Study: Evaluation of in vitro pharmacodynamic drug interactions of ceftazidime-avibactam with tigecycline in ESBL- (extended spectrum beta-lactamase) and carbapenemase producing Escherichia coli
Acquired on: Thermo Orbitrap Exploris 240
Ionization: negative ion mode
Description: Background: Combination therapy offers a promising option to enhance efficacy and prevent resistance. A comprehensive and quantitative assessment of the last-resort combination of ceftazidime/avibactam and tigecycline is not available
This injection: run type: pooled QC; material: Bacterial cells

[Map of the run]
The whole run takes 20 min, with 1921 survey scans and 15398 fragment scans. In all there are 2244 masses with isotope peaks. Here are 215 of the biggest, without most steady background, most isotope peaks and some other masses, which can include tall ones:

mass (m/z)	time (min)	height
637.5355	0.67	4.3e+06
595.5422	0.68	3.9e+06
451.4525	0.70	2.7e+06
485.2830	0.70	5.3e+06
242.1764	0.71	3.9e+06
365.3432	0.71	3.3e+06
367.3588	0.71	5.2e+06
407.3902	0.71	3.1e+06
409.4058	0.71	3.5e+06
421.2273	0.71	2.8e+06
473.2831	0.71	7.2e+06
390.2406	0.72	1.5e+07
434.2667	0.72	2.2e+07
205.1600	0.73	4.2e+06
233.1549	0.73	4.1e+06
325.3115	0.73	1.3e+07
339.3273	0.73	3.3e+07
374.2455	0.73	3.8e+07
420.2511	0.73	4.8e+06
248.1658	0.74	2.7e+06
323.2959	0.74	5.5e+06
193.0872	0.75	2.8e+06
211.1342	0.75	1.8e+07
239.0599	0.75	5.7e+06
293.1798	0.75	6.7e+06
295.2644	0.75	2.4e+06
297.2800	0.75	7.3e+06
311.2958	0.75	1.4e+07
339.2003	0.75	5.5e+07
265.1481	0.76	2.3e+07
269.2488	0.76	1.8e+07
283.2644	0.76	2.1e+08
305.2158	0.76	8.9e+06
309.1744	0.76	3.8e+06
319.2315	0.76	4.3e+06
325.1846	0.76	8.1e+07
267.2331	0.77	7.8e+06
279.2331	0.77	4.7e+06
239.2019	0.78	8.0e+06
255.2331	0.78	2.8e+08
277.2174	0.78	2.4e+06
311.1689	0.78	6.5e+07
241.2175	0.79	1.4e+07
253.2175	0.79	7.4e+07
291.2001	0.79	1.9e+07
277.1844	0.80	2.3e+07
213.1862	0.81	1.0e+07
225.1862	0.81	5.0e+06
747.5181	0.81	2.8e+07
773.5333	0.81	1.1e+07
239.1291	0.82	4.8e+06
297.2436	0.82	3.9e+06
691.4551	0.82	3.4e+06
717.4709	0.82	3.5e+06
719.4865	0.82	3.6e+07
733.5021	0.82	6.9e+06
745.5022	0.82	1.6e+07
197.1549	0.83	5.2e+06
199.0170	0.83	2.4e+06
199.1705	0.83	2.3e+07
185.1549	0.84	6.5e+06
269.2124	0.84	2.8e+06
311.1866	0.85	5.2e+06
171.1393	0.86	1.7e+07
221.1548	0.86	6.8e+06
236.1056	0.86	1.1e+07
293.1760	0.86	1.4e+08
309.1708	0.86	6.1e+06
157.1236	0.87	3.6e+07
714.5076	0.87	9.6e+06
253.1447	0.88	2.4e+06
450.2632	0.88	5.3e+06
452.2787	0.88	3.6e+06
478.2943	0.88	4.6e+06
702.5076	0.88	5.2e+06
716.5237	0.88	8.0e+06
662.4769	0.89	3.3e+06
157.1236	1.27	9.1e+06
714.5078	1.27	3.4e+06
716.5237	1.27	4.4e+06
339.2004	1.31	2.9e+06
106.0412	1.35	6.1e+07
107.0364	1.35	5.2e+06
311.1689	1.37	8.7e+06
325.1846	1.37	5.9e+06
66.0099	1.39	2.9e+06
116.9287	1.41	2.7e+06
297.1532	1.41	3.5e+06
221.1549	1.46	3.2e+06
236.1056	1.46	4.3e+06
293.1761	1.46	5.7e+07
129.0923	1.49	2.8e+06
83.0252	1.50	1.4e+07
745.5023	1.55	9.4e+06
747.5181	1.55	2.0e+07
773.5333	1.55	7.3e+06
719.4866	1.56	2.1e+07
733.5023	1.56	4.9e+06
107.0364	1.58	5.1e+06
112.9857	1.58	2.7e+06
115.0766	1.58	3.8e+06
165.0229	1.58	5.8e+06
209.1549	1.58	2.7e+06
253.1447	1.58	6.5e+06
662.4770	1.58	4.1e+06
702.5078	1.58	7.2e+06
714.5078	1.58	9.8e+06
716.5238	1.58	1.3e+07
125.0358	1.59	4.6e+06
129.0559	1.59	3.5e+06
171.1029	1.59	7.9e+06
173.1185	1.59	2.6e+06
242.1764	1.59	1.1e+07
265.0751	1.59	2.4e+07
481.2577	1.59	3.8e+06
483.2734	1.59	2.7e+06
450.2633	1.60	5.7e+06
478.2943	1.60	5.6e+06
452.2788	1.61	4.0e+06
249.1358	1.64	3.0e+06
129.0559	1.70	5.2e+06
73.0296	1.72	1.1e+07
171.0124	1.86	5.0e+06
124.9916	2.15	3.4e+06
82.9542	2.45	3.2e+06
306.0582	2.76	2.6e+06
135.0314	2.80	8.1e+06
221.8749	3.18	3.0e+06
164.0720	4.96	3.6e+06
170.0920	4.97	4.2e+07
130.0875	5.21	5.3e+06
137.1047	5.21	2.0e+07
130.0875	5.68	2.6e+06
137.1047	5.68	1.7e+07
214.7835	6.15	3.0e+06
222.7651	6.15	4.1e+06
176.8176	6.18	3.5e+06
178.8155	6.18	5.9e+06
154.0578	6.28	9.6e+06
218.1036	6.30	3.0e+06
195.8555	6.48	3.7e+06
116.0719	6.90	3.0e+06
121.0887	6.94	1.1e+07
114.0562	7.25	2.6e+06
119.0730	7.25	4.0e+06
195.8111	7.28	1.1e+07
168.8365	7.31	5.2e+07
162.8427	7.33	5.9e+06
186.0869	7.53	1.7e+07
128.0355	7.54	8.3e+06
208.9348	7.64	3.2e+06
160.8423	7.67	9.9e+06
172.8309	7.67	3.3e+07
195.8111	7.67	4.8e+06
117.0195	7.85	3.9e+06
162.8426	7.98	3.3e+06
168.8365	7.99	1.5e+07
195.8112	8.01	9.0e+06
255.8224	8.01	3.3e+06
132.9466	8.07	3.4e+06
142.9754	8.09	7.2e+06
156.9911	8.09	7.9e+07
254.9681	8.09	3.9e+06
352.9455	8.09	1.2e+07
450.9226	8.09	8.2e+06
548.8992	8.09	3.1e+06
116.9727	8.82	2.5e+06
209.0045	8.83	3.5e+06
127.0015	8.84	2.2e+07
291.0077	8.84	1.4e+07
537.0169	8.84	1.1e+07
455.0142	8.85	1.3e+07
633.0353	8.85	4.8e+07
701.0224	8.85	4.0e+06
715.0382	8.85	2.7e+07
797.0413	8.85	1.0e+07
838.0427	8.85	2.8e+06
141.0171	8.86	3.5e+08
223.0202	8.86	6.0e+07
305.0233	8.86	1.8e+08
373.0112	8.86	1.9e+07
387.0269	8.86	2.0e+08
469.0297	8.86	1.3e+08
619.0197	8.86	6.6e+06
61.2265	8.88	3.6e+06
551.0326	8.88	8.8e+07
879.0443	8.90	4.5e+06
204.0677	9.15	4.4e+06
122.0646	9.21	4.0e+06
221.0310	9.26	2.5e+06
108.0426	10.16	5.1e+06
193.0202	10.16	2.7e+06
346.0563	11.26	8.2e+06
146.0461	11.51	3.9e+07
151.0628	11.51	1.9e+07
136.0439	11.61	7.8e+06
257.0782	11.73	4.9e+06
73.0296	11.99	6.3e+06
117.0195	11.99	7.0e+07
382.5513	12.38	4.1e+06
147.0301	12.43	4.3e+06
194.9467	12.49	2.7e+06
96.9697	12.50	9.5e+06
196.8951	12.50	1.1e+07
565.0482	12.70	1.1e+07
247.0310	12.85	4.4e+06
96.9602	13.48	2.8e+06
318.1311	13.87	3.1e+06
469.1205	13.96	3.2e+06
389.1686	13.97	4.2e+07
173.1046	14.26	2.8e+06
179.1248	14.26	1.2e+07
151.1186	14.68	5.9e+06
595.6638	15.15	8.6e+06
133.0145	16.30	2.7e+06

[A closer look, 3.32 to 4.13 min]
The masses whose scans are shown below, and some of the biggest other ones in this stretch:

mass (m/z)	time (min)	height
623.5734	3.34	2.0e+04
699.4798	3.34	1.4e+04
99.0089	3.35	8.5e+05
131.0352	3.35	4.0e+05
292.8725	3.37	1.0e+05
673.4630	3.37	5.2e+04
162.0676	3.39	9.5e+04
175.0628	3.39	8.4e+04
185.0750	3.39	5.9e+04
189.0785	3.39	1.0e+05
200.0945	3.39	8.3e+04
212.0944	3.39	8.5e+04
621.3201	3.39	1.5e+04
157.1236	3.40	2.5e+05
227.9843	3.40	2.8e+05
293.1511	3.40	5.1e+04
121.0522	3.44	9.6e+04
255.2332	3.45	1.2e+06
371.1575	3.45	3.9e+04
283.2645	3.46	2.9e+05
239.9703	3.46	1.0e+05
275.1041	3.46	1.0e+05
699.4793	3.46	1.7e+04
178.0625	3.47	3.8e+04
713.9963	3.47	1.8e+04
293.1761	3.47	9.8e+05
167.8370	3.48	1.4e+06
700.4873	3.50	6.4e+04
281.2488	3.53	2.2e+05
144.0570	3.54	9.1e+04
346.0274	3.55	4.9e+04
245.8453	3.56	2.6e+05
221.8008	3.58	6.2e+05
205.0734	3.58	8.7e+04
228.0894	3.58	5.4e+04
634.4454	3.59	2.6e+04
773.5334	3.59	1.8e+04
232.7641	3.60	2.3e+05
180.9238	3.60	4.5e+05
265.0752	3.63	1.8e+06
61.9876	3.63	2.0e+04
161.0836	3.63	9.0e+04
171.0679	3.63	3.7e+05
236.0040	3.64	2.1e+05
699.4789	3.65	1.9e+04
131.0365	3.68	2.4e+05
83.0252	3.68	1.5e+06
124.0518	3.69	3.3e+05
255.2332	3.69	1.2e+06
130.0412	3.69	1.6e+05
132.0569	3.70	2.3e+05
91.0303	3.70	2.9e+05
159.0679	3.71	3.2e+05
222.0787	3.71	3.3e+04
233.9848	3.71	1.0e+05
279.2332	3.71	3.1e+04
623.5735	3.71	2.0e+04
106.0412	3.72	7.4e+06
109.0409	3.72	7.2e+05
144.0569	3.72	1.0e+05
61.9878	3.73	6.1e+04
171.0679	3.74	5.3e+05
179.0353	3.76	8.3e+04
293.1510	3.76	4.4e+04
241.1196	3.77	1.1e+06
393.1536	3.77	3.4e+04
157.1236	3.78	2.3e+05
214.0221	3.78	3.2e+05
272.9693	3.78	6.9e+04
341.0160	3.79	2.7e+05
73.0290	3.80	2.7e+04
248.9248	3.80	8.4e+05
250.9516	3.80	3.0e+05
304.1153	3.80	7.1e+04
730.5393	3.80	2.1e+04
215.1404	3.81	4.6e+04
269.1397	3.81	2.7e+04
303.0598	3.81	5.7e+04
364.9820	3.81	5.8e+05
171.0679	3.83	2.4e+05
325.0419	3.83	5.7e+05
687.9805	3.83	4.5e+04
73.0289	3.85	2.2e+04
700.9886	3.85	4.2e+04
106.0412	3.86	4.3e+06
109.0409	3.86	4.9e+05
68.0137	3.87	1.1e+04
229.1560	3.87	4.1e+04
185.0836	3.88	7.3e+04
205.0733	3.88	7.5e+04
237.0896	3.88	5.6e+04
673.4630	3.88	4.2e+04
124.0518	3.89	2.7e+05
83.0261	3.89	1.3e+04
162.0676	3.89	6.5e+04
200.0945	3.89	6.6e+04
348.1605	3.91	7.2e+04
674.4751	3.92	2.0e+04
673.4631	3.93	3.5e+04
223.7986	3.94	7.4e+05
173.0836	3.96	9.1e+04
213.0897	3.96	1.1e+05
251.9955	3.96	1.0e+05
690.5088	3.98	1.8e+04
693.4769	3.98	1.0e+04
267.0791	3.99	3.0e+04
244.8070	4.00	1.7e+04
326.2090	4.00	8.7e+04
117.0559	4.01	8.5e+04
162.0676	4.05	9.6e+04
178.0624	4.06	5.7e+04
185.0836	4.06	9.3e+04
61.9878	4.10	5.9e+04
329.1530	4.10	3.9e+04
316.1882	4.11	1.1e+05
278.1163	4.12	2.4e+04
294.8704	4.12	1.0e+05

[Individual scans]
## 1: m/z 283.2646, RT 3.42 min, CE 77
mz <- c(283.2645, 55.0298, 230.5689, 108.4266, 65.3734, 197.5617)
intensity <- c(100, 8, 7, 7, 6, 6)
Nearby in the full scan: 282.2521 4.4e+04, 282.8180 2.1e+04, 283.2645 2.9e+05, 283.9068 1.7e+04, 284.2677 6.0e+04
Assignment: Composition C18H35O2-; not identified further. A better scan would help confirm this.

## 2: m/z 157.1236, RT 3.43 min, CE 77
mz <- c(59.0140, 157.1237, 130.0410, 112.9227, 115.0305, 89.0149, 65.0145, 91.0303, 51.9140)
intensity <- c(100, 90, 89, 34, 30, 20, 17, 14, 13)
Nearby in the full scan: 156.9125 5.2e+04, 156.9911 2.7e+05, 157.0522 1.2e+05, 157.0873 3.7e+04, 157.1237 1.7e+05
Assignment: Likely formula C9H18O2 ([M-H]-, ion C9H17O2-). The spectrum may be mixed.

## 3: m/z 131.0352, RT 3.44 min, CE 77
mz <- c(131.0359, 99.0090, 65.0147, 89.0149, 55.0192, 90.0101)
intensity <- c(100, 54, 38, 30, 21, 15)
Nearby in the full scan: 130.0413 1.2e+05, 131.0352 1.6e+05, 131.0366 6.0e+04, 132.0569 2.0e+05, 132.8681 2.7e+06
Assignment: Ion formula probably C5H7O4-.

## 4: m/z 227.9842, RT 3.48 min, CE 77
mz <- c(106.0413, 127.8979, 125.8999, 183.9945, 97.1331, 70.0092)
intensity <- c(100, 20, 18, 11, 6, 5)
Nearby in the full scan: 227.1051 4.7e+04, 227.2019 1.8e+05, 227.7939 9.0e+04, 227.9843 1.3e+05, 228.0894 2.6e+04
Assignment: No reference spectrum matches. No confident formula. The spectrum may be mixed.

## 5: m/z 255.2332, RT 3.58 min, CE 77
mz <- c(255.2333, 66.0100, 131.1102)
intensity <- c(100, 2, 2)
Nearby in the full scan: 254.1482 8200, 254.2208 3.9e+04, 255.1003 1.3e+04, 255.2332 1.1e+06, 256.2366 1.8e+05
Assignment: Composition C16H31O2-; not identified further. A better scan would help confirm this.

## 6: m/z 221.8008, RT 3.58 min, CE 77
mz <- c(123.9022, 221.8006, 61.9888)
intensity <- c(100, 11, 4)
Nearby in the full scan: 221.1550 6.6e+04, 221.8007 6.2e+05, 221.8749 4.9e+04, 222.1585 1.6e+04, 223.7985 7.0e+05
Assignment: Likely inorganic or metal-containing ion.

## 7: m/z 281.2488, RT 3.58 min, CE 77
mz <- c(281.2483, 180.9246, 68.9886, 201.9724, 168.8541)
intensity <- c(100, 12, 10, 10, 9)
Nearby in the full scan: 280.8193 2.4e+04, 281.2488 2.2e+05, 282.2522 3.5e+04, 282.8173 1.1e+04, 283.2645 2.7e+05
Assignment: Composition C18H33O2-; not identified further.

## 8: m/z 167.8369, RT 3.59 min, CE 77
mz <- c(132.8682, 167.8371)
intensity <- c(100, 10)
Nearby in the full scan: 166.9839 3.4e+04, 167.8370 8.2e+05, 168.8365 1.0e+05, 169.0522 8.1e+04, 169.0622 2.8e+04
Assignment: Likely inorganic or metal-containing ion.

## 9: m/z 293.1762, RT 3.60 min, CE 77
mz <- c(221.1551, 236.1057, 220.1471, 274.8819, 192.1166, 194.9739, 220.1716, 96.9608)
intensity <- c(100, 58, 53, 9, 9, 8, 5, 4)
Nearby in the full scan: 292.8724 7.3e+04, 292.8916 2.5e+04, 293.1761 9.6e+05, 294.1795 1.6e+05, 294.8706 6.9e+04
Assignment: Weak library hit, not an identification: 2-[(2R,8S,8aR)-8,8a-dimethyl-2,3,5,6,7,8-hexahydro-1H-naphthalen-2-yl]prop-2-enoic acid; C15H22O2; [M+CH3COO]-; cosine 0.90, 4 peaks. Tentative formulas, best first: C17H25O4- 0.91.

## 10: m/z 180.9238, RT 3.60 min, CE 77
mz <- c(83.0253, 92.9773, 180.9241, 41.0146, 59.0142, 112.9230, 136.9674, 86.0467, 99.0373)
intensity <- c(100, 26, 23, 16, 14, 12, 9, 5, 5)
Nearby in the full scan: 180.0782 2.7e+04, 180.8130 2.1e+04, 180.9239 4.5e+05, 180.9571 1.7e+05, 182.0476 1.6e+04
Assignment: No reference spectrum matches. No confident formula.

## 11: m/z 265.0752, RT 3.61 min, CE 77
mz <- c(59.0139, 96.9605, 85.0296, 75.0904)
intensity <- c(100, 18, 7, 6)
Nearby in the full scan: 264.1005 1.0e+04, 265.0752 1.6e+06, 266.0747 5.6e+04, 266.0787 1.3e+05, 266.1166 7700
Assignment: Likely formula C10H18O6S ([M-H]-, ion C10H17O6S-). A better scan would help confirm this.
Peaks:
96.9605: HO4S- loss of C10H16O2
85.0296: C4H5O2- loss of C6H12O4S
59.0139: C2H3O2-

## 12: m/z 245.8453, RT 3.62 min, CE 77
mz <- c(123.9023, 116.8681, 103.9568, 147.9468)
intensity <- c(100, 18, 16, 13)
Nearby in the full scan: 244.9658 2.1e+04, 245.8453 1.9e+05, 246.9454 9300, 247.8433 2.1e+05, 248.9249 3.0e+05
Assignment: Likely inorganic or metal-containing ion.

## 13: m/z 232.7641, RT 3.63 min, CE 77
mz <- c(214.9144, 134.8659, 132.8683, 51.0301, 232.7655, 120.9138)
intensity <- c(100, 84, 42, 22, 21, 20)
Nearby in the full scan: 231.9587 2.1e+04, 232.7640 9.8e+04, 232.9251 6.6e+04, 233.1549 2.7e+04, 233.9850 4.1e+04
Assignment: Likely inorganic or metal-containing ion. The spectrum may be mixed.

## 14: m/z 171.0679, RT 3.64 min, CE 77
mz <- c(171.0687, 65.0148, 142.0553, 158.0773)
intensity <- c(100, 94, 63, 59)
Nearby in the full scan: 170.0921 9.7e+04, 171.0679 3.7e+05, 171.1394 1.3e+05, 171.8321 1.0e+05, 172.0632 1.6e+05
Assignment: Ion formula probably C9H7N4-.

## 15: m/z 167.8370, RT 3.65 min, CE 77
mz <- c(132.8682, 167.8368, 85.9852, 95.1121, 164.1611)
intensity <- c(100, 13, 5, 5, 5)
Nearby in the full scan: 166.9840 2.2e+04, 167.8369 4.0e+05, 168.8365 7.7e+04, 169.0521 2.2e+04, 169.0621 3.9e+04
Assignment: Likely inorganic or metal-containing ion.

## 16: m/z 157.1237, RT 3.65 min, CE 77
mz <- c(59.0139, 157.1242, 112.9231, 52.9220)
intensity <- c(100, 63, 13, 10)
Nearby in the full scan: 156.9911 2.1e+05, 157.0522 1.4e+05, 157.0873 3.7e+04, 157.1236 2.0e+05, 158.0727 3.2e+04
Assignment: Likely formula C9H18O2 ([M-H]-, ion C9H17O2-). The spectrum may be mixed.
Candidates for C9H18O2 [M-H]-, with the chance of each:
Heptyl acetate, CCCCCCCOC(C)=O, p=28%
none of these, p=72%
Peaks:
157.1242: precursor
59.0139: C2H3O2- loss of C7H14

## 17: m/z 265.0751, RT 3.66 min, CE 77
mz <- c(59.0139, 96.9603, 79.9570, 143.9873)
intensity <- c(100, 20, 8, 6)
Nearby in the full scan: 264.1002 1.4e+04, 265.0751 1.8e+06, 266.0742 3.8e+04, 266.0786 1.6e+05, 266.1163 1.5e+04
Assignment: Composition C10H17O6S-; not identified further. A better scan would help confirm this.
Peaks:
96.9603: HO4S- loss of C10H16O2
59.0139: C2H3O2-

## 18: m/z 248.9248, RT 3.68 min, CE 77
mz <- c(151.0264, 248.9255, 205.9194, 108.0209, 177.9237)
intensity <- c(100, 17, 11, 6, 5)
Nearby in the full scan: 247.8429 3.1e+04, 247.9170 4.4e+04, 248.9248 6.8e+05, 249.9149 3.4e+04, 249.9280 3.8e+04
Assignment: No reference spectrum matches. No confident formula. Neutral losses: HNCO to 205.9194.

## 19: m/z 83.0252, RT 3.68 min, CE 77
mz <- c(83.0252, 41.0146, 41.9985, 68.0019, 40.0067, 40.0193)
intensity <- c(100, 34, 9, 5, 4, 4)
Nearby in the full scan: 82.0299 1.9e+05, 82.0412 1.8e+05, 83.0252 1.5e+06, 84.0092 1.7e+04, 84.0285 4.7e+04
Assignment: Composition C3H3N2O-; not identified further.
Peaks:
83.0252: precursor
68.0019: C2N2O-•
41.9985: CNO- loss of C2H3N
40.0193: C2H2N- loss of HNCO

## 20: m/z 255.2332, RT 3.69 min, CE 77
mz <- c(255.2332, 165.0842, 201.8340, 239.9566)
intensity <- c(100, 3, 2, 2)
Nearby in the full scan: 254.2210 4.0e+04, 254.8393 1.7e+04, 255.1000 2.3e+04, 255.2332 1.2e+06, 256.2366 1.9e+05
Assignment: Composition C16H31O2-; not identified further.

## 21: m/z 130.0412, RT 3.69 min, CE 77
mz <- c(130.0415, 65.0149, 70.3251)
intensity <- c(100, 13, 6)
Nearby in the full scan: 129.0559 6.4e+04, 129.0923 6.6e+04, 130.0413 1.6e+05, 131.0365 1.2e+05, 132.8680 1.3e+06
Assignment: Likely formula C7H5N3 ([M-H]-, ion C7H4N3-). A better scan would help confirm this.
Candidates for C7H5N3 [M-H]-, with the chance of each:
pyrrolo[3,2-c]pyridin-2-imine, N=C1C=c2cnccc2=N1, p=11%
1,4,10-triazabicyclo[5.3.0]deca-2,3,5,7,9-pentaene, C1=Cn2nccc2C=CN=1, p=3%
none of these, p=86%
Peaks:
130.0415: precursor
65.0149: C3HN2- loss of C4H3N

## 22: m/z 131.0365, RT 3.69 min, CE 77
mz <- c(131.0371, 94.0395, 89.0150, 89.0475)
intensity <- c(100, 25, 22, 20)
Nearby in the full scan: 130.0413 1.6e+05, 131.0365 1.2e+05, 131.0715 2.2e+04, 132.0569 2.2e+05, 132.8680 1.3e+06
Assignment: Ion formula probably C6H3N4-.

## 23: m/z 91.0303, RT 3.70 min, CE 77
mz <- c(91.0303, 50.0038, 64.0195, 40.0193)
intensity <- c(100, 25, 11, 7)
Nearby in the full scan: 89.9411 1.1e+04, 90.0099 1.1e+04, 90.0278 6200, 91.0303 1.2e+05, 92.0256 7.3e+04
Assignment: Composition C5H3N2-; not identified further.
Peaks:
91.0303: precursor
64.0195: C4H2N- loss of HCN
50.0038: C3N- loss of C2H3N

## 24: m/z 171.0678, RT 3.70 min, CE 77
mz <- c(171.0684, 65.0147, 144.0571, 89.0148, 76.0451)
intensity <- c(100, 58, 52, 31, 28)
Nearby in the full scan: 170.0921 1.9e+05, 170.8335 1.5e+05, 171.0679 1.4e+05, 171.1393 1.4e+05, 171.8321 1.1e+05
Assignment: Composition C9H7N4-; not identified further.
Peaks:
171.0684: precursor
144.0571: C8H6N3- loss of HCN
65.0147: C3HN2- loss of C6H6N2

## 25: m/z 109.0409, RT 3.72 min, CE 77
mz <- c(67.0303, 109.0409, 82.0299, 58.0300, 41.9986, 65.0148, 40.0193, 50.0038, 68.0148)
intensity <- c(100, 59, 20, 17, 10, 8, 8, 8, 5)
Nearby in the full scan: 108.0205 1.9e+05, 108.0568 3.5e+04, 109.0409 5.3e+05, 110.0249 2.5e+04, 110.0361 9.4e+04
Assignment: Likely formula C5H6N2O ([M-H]-, ion C5H5N2O-).
Candidates for C5H6N2O [M-H]-, with the chance of each:
N-[(Z)-2-cyanoethenyl]acetamide, CC(=O)NC=CC#N, p=31%
N-(1-cyanoethenyl)acetamide, C=C(C#N)NC(C)=O, p=8%
none of these, p=61%
Peaks:
109.0409: precursor
82.0299: C4H4NO- loss of HCN
68.0148: C3H2NO- loss of C2H3N
67.0303: C3H3N2- loss of C2H2O
65.0148: C3HN2- loss of C2H4O
50.0038: C3N- loss of C2H5NO
41.9986: CNO- loss of C4H5N
40.0193: C2H2N- loss of C3H3NO

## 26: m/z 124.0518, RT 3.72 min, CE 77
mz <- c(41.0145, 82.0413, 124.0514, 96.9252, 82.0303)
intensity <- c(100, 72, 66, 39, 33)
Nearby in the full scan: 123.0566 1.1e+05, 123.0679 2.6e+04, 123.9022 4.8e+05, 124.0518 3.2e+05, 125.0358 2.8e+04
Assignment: Composition C5H6N3O-; not identified further.
Peaks:
124.0514: precursor
82.0413: C3H4N3- loss of C2H2O
82.0303: C4H4NO- loss of CH2N2

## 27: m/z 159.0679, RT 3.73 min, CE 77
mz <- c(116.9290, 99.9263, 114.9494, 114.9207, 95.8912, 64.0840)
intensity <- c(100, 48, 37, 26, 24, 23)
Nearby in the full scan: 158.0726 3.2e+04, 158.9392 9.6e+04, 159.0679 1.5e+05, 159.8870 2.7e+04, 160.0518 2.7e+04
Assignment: Likely inorganic or metal-containing ion. The spectrum may be mixed.

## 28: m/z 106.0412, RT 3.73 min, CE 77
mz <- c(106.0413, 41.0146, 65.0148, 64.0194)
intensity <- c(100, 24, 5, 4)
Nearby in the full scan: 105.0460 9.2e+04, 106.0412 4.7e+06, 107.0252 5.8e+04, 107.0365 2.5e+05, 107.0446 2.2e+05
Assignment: Composition C5H4N3-; not identified further.
Peaks:
106.0413: precursor
65.0148: C3HN2- loss of C2H3N
64.0194: C4H2N- loss of CH2N2

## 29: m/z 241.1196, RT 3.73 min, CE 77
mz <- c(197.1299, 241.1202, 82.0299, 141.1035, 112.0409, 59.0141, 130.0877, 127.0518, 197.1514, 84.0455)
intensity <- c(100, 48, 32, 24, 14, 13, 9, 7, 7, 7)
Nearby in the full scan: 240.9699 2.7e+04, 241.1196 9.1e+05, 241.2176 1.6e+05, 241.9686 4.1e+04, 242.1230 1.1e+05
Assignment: Likely formula C11H18N2O4 ([M-H]-, ion C11H17N2O4-). Likely class: Carboxylic acids and derivatives.
Candidates for C11H18N2O4 [M-H]-, with the chance of each:
Pyroglutamylleucine, CC(C)CC(NC(=O)C1CCC(=O)N1)C(=O)O, p=41%
PyroglutamylIsoleucine, CCC(C)C(NC(=O)C1CCC(=O)N1)C(=O)O, p=28%
2-[(5-oxopyrrolidine-2-carbonyl)amino]hexanoic acid, CCCCC(NC(=O)C1CCC(=O)N1)C(=O)O, p=5%
none of these, p=26%
Peaks:
241.1202: precursor
197.1299: C10H17N2O2- loss of CO2
141.1035: C7H13N2O- loss of C4H4O3
130.0877: C6H12NO2- loss of C5H5NO2
127.0518: C5H7N2O2- loss of C6H10O2
112.0409: C5H6NO2- loss of C6H11NO2
84.0455: C4H6NO- loss of C7H11NO3
82.0299: C4H4NO- loss of C7H13NO3
59.0141: C2H3O2- loss of C9H14N2O2

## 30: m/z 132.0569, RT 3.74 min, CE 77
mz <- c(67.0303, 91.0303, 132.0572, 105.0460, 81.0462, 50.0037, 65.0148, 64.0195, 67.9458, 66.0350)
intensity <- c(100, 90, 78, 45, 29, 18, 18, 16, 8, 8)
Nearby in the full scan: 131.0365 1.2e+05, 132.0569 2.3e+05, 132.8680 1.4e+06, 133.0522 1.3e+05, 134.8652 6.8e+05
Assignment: Likely formula C7H7N3 ([M-H]-, ion C7H6N3-).
Candidates for C7H7N3 [M-H]-, with the chance of each:
imidazo[1,2-a]pyridin-5-amine, Nc1cccc2nccn12, p=9%
1-(1H-pyrrol-2-yl)imidazole, c1c[nH]c(-n2ccnc2)c1, p=8%
1-(1H-pyrrol-3-yl)imidazole, c1cn(-c2cc[nH]c2)cn1, p=3%
none of these, p=80%
Peaks:
132.0572: precursor
105.0460: C6H5N2- loss of HCN
91.0303: C5H3N2- loss of C2H3N
67.0303: C3H3N2- loss of C4H3N
66.0350: C4H4N- loss of C3H2N2
65.0148: C3HN2- loss of C4H5N
64.0195: C4H2N- loss of C3H4N2
50.0037: C3N- loss of C4H6N2

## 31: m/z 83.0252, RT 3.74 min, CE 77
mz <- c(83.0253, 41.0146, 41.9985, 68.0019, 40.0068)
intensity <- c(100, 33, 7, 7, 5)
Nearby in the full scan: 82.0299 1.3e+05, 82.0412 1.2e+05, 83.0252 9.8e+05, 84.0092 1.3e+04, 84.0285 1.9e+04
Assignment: Likely formula C3H4N2O ([M-H]-, ion C3H3N2O-).
Candidates for C3H4N2O [M-H]-, with the chance of each:
N-cyanoacetamide, CC(=O)NC#N, p=43%
none of these, p=57%
Peaks:
83.0253: precursor
68.0019: C2N2O-•
41.9985: CNO- loss of C2H3N

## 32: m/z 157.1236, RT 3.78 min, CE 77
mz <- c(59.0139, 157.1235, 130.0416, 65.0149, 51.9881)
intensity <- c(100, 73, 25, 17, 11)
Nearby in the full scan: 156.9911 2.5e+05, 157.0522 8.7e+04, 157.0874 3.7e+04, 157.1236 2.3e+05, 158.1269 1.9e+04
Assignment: Likely formula C9H18O2 ([M-H]-, ion C9H17O2-).
Candidates for C9H18O2 [M-H]-, with the chance of each:
3,5,5-trimethyl-hexanoic acid, CC(CC(=O)O)CC(C)(C)C, p=10%
none of these, p=90%
Peaks:
157.1235: precursor
59.0139: C2H3O2- loss of C7H14

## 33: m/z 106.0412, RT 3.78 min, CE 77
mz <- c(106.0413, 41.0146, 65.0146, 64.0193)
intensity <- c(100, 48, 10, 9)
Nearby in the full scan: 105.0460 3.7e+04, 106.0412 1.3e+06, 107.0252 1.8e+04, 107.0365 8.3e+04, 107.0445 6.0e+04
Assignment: Likely formula C5H5N3 ([M-H]-, ion C5H4N3-).
Candidates for C5H5N3 [M-H]-, with the chance of each:
5-ethynyl-1H-imidazol-2-amine, C#Cc1cnc(N)[nH]1, p=11%
CC(CC#N)=NC#N (in silico), p=4%
none of these, p=85%
Peaks:
106.0413: precursor
65.0146: C3HN2- loss of C2H3N
64.0193: C4H2N- loss of CH2N2

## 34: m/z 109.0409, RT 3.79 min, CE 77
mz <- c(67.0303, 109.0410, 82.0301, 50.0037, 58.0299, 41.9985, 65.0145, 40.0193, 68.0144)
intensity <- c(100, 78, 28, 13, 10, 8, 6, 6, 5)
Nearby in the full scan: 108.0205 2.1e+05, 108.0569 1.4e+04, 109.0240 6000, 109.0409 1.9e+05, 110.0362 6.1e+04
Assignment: Likely formula C5H6N2O ([M-H]-, ion C5H5N2O-).
Candidates for C5H6N2O [M-H]-, with the chance of each:
N-[(Z)-2-cyanoethenyl]acetamide, CC(=O)NC=CC#N, p=31%
N-(1-cyanoethenyl)acetamide, C=C(C#N)NC(C)=O, p=8%
none of these, p=61%
Peaks:
109.0410: precursor
82.0301: C4H4NO- loss of HCN
68.0144: C3H2NO- loss of C2H3N
67.0303: C3H3N2- loss of C2H2O
65.0145: C3HN2- loss of C2H4O
50.0037: C3N- loss of C2H5NO
41.9985: CNO- loss of C4H5N
40.0193: C2H2N- loss of C3H3NO

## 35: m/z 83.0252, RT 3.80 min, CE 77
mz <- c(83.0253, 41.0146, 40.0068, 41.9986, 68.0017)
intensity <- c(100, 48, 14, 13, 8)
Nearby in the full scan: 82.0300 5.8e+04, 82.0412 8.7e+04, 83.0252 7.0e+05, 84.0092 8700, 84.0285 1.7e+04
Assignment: Likely formula C3H4N2O ([M-H]-, ion C3H3N2O-).
Candidates for C3H4N2O [M-H]-, with the chance of each:
N-cyanoacetamide, CC(=O)NC#N, p=43%
none of these, p=57%
Peaks:
83.0253: precursor
68.0017: C2N2O-•
41.9986: CNO- loss of C2H3N

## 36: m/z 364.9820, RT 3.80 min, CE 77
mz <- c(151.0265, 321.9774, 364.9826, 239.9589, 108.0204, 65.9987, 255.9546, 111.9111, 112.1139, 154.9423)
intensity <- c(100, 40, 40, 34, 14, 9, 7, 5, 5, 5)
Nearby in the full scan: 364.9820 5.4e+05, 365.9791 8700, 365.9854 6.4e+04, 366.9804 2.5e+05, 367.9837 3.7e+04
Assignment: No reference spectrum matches. No confident formula. Neutral losses: HNCO to 321.9774.

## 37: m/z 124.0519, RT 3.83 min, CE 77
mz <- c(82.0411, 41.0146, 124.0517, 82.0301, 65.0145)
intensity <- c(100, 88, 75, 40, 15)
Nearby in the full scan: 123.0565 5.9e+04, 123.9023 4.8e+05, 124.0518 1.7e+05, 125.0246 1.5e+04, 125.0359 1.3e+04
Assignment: Composition C5H6N3O-; not identified further.
Peaks:
124.0517: precursor
82.0411: C3H4N3- loss of C2H2O
82.0301: C4H4NO- loss of CH2N2
65.0145: C3HN2- loss of C2H5NO

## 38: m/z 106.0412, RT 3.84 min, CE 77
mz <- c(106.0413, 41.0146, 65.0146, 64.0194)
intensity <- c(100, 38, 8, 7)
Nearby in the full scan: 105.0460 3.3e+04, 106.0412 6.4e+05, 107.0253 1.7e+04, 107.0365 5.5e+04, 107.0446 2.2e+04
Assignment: Likely formula C5H5N3 ([M-H]-, ion C5H4N3-).
Candidates for C5H5N3 [M-H]-, with the chance of each:
5-ethynyl-1H-imidazol-2-amine, C#Cc1cnc(N)[nH]1, p=11%
CC(CC#N)=NC#N (in silico), p=4%
none of these, p=85%
Peaks:
106.0413: precursor
65.0146: C3HN2- loss of C2H3N
64.0194: C4H2N- loss of CH2N2

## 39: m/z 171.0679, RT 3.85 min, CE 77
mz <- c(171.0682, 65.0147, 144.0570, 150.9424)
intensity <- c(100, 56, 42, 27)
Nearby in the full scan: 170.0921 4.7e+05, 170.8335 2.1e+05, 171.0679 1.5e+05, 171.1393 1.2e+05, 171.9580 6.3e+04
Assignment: Composition C9H7N4-; not identified further.
Peaks:
171.0682: precursor
144.0570: C8H6N3- loss of HCN
65.0147: C3HN2- loss of C6H6N2

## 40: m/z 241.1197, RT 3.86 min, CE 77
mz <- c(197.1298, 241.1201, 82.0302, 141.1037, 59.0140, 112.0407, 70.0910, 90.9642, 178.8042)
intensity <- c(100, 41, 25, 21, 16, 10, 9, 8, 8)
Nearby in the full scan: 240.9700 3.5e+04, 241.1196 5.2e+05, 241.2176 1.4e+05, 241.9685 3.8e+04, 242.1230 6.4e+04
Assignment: Likely formula C11H18N2O4 ([M-H]-, ion C11H17N2O4-). Likely class: Carboxylic acids and derivatives.
Candidates for C11H18N2O4 [M-H]-, with the chance of each:
Pyroglutamylleucine, CC(C)CC(NC(=O)C1CCC(=O)N1)C(=O)O, p=41%
PyroglutamylIsoleucine, CCC(C)C(NC(=O)C1CCC(=O)N1)C(=O)O, p=28%
2-[(5-oxopyrrolidine-2-carbonyl)amino]hexanoic acid, CCCCC(NC(=O)C1CCC(=O)N1)C(=O)O, p=5%
none of these, p=26%
Peaks:
241.1201: precursor
197.1298: C10H17N2O2- loss of CO2
141.1037: C7H13N2O- loss of C4H4O3
112.0407: C5H6NO2- loss of C6H11NO2
82.0302: C4H4NO- loss of C7H13NO3
59.0140: C2H3O2- loss of C9H14N2O2

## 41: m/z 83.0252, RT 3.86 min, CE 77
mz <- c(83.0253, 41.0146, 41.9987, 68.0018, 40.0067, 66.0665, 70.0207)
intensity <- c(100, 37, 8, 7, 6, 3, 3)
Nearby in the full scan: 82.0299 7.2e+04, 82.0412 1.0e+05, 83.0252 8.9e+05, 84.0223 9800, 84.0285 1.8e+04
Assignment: Composition C3H3N2O-; not identified further.
Peaks:
83.0253: precursor
68.0018: C2N2O-•
41.9987: CNO- loss of C2H3N

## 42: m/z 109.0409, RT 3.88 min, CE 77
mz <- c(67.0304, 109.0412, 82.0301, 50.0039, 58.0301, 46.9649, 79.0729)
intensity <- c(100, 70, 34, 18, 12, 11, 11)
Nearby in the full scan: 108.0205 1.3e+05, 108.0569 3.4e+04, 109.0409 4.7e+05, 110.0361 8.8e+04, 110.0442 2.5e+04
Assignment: Likely formula C5H6N2O ([M-H]-, ion C5H5N2O-).
Candidates for C5H6N2O [M-H]-, with the chance of each:
N-[(Z)-2-cyanoethenyl]acetamide, CC(=O)NC=CC#N, p=36%
N-(1-cyanoethenyl)acetamide, C=C(C#N)NC(C)=O, p=12%
1-Acetylimidazole, CC(=O)n1ccnc1, p=4%
none of these, p=48%
Peaks:
109.0412: precursor
82.0301: C4H4NO- loss of HCN
67.0304: C3H3N2- loss of C2H2O
50.0039: C3N- loss of C2H5NO

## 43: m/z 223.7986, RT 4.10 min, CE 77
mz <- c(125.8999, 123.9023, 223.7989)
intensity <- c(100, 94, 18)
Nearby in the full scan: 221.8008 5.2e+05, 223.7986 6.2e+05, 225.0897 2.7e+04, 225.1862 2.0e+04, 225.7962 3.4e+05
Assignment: Likely inorganic or metal-containing ion.

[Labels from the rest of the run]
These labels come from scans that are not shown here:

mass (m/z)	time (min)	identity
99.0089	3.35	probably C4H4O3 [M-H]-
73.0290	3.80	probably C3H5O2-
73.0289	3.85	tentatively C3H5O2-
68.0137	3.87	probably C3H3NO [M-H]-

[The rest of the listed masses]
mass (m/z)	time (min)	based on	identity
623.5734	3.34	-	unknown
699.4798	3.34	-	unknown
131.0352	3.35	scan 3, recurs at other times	tentatively C5H7O4- (perhaps background, or a peak's tail)
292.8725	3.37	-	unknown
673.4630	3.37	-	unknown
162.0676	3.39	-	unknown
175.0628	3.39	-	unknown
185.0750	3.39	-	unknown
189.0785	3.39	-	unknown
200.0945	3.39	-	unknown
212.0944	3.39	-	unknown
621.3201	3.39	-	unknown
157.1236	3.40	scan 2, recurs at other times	probably C9H18O2 [M-H]- (the spectrum may be mixed) (perhaps background, or a peak's tail)
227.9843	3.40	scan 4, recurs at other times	unknown (perhaps background, or a peak's tail)
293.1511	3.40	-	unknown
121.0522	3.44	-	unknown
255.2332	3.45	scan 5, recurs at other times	probably C16H31O2- (perhaps background, or a peak's tail)
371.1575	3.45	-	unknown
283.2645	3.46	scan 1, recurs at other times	probably C18H35O2- (perhaps background, or a peak's tail)
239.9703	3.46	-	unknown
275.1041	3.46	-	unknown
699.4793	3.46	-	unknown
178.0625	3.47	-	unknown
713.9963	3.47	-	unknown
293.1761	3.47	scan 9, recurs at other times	unknown (perhaps background, or a peak's tail)
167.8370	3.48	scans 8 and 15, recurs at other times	probably an inorganic or metal-containing ion (perhaps background, or a peak's tail)
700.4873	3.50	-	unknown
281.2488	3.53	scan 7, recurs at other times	probably C18H33O2- (perhaps background, or a peak's tail)
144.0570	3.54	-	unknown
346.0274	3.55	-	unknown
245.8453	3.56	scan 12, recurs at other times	probably an inorganic or metal-containing ion (perhaps background, or a peak's tail)
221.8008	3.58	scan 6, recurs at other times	probably an inorganic or metal-containing ion (perhaps background, or a peak's tail)
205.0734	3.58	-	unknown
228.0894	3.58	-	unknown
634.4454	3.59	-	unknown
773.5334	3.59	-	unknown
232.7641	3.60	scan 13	probably an inorganic or metal-containing ion
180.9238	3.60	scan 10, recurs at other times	unknown (perhaps background, or a peak's tail)
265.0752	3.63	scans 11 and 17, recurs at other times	probably C10H18O6S [M-H]- (perhaps background, or a peak's tail)
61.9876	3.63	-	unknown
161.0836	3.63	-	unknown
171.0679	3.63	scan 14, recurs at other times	tentatively C9H7N4- (perhaps background, or a peak's tail)
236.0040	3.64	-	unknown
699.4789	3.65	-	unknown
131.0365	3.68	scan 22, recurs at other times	tentatively C6H3N4- (perhaps background, or a peak's tail)
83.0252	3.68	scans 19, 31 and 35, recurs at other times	probably C3H4N2O [M-H]- (perhaps background, or a peak's tail)
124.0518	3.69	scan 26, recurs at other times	C5H6N3O- (perhaps background, or a peak's tail)
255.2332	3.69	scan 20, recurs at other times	probably C16H31O2- (perhaps background, or a peak's tail)
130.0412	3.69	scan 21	probably C7H5N3 [M-H]-
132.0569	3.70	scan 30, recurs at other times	probably C7H7N3 [M-H]- (perhaps background, or a peak's tail)
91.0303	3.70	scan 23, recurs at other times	C5H3N2- (perhaps background, or a peak's tail)
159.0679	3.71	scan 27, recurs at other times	probably an inorganic or metal-containing ion (perhaps background, or a peak's tail)
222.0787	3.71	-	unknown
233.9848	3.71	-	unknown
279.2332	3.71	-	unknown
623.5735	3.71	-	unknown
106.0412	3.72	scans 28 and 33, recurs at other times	probably C5H5N3 [M-H]- (perhaps background, or a peak's tail)
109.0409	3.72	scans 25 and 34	probably C5H6N2O [M-H]-
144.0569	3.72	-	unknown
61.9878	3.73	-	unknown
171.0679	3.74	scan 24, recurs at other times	C9H7N4- (perhaps background, or a peak's tail)
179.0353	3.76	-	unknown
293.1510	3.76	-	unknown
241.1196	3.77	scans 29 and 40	probably C11H18N2O4 [M-H]-
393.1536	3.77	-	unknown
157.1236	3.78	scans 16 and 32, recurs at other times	probably C9H18O2 [M-H]- (the spectrum may be mixed) (perhaps background, or a peak's tail)
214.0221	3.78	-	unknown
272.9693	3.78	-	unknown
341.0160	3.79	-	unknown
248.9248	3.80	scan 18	unknown
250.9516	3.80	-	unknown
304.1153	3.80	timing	probably [M+NO3]- of the molecule that gives 241.1196 (C11H18N2O4)
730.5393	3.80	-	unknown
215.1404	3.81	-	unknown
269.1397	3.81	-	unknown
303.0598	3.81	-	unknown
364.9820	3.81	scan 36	unknown
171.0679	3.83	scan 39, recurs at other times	C9H7N4- (perhaps background, or a peak's tail)
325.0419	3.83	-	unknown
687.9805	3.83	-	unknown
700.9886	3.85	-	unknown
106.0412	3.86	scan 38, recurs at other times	probably C5H5N3 [M-H]- (perhaps background, or a peak's tail)
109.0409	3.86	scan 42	probably C5H6N2O [M-H]-
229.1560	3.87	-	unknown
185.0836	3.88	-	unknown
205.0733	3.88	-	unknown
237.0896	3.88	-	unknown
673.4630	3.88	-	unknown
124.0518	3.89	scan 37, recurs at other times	C5H6N3O- (perhaps background, or a peak's tail)
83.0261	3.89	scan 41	C3H3N2O-
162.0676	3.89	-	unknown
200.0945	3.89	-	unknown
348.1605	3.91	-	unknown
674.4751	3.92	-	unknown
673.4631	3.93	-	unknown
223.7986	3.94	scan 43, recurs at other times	probably an inorganic or metal-containing ion (perhaps background, or a peak's tail)
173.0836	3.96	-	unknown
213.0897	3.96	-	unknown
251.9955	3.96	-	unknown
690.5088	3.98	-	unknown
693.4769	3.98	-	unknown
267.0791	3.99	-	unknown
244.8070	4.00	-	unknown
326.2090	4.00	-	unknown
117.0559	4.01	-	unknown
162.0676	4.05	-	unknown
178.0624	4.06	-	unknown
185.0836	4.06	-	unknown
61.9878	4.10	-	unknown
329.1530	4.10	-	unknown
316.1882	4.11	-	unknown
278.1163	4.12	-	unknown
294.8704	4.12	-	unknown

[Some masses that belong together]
- At 3.77 min, 2 masses probably come from one molecule, C11H18N2O4: 241.1196 [M-H]- and 304.1153 [M+NO3]-.